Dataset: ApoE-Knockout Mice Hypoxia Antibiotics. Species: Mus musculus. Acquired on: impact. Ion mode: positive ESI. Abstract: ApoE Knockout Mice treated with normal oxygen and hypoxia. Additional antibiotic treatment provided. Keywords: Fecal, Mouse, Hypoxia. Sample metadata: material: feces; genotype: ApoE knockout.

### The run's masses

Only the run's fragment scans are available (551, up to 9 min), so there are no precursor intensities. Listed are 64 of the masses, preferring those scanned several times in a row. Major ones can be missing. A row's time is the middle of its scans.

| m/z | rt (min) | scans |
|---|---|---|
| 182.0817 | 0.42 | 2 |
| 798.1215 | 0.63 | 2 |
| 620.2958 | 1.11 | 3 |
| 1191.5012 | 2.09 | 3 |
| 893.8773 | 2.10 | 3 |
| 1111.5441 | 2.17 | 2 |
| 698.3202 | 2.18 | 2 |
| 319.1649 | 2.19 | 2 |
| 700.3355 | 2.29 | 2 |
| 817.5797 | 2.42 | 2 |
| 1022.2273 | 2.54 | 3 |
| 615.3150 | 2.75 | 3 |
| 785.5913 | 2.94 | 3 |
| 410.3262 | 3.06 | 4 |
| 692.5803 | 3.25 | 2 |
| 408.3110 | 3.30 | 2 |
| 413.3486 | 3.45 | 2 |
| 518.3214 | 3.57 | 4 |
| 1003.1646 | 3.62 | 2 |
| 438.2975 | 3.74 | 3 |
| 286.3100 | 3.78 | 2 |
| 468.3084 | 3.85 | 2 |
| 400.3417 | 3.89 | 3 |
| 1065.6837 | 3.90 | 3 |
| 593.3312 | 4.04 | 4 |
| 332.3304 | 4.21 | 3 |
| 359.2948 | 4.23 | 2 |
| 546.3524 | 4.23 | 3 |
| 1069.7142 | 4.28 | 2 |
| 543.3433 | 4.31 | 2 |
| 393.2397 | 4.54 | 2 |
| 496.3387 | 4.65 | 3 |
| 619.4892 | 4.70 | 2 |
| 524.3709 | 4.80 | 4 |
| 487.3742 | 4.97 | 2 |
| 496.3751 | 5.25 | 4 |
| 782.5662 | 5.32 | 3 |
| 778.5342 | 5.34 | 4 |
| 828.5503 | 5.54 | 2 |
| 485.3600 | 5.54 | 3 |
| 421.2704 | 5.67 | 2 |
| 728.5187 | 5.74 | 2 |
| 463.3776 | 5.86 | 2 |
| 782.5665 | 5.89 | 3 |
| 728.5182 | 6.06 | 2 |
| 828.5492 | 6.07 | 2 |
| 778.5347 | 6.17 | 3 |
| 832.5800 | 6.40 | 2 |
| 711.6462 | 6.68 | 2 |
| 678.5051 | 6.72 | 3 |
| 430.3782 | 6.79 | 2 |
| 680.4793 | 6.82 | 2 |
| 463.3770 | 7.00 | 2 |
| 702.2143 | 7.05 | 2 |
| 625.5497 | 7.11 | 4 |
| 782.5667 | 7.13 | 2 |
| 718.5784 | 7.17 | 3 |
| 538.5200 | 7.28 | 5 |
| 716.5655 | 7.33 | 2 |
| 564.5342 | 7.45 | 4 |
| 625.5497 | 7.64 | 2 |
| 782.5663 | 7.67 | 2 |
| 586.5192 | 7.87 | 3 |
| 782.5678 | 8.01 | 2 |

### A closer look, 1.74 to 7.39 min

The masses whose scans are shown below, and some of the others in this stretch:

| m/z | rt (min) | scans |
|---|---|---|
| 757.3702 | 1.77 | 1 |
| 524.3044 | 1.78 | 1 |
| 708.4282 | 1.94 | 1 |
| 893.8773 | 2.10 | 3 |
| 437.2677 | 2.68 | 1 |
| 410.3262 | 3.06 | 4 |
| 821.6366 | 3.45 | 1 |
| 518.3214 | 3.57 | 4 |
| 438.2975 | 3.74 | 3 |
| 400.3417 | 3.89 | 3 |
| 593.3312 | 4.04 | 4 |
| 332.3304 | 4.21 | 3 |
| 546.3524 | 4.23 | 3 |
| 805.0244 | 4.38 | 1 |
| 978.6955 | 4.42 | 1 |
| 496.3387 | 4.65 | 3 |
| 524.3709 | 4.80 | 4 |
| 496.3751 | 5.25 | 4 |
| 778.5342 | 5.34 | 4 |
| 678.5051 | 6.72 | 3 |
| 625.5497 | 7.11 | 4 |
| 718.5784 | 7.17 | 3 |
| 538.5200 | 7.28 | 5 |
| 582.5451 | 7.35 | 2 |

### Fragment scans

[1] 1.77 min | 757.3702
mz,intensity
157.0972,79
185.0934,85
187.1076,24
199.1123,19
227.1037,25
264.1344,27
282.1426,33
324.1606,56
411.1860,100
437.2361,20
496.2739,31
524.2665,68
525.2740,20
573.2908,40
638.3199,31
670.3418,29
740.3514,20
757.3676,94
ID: Fragments with one fitting formula: 157.0972 C7H13N2O2+. No confident formula. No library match.

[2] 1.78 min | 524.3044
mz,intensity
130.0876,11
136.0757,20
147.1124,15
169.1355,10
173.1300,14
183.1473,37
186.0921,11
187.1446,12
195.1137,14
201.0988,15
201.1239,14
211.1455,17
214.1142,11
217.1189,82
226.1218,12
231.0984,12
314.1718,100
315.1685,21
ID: Best ion formula, uncertain: C25H42N5O7+. A better scan would help confirm this.
Ranked candidates for C25H41N5O7 [M+H]+:
0.09 CCC(C)C(NC(=O)C1CCCN1)C(=O)N1CCCC1C(=O)N1CCCC1C(=O)NC(C(=O)O)C(C)O (in silico)
0.04 CC(C)CC(NC(=O)C1CCCN1)C(=O)N1CCCC1C(=O)N1CCCC1C(=O)NC(C(=O)O)C(C)O (in silico)
0.87 none of these
Peaks:
136.0757: C8H10NO+
147.1124: C6H15N2O2+
186.0921: C12H12NO+
187.1446: C9H19N2O2+
195.1137: C10H15N2O2+
201.0988: C7H13N4O3+
201.1239: C9H17N2O3+
217.1189: C9H17N2O4+
231.0984: C9H15N2O5+
314.1718: C14H24N3O5+

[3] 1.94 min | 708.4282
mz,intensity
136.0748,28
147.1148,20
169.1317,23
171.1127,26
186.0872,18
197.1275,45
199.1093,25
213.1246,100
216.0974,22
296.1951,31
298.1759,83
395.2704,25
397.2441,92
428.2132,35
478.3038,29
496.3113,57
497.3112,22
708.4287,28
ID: Best ion formula, uncertain: C34H58N7O9+.
Ranked candidates for C34H57N7O9 [M+H]+:
0.40 CC(C)C(NC(=O)C(NC(=O)C1CCCN1C(=O)C(N)C(C)O)C(C)C)C(=O)NC(C(=O)N1CCCC1C(=O)N1CCCC1C(=O)O)C(C)C
0.60 none of these
Peaks:
171.1127: C8H15N2O2+
186.0872: C7H12N3O3+
197.1275: C8H15N5O+•
213.1246: C10H17N2O3+
216.0974: C8H14N3O4+
298.1759: C14H24N3O4+
395.2704: C25H35N2O2+
428.2132: C18H30N5O7+
708.4287: C34H58N7O9+ precursor

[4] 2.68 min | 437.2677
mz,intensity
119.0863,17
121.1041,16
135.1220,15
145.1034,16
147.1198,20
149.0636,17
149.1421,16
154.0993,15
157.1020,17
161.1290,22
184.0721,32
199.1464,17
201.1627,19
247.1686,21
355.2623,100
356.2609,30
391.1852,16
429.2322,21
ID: Fragments with one fitting formula: 157.1020 C12H13+, 119.0863 C9H11+. No confident formula. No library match.

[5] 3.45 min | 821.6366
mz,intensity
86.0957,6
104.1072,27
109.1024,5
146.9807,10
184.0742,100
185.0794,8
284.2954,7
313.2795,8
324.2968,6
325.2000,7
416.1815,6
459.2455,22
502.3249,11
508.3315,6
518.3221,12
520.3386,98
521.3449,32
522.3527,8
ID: Probably PC 36:1;O, C44H86NO9P, as [M+NH4]+.
Peaks:
86.0957: C5H12N+
104.1072: C5H14NO+
146.9807: C3HNO6+•
184.0742: C5H15NO4P+
284.2954: C18H38NO+
325.2000: C18H29O5+
416.1815: C19H31NO7P+
459.2455: C18H40N2O9P+
520.3386: C26H51NO7P+

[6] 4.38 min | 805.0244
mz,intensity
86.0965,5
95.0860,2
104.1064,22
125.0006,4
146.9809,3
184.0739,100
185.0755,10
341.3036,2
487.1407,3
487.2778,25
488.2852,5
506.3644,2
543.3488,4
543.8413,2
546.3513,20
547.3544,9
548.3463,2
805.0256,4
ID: Fragments with one fitting formula: 104.1064 C5H14NO+, 86.0965 C5H12N+. Commonly read as 104.1064 (choline), though other structures fit. No confident formula. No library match.

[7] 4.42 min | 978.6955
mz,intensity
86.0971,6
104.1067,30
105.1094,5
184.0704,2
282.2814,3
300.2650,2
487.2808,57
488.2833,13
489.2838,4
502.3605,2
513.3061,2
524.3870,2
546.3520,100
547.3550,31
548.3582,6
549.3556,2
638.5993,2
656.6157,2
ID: Fragments with one fitting formula: 104.1067 C5H14NO+, 86.0971 C5H12N+. Commonly read as 104.1067 (choline), though other structures fit. No confident formula. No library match.

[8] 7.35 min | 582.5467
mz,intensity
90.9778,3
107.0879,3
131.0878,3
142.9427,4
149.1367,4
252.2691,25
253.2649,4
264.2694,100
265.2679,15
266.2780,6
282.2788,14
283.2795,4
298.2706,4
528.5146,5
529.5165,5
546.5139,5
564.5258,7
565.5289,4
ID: Tentatively the lipid Cer 36:1;O3 (C36H71NO4, [M+H]+).
Peaks:
252.2691: C17H34N+
264.2694: C18H34N+
282.2788: C18H36NO+
528.5146: C36H66NO+ loss of 3 H2O

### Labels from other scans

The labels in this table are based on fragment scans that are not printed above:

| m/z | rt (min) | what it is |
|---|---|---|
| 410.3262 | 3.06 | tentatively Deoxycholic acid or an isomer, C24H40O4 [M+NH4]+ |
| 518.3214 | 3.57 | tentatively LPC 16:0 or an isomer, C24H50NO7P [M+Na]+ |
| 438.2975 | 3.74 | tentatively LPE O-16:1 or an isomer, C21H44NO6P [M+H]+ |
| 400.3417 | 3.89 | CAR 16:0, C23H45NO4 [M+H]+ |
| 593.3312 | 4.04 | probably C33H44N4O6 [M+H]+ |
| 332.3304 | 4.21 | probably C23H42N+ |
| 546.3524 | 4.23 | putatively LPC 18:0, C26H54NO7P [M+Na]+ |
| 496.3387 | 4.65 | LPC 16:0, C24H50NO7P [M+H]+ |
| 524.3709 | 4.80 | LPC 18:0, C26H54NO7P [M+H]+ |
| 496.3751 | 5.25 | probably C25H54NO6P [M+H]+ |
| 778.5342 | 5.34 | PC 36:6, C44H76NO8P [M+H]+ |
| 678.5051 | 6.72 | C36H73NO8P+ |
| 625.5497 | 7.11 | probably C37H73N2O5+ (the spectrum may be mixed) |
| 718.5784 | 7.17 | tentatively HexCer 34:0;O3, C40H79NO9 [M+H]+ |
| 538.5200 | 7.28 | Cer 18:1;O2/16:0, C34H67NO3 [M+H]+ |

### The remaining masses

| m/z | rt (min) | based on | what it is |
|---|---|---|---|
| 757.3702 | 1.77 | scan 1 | unlabelled |
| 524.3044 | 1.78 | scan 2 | tentatively C25H42N5O7+ |
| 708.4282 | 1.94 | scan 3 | tentatively C34H58N7O9+ |
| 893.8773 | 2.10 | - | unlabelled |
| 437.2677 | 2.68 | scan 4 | unlabelled |
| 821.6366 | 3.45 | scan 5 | likely PC 36:1;O, C44H86NO9P [M+NH4]+ |
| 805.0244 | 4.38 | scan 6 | unlabelled |
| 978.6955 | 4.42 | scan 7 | unlabelled |
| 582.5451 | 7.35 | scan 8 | tentatively Cer 36:1;O3, C36H71NO4 [M+H]+ |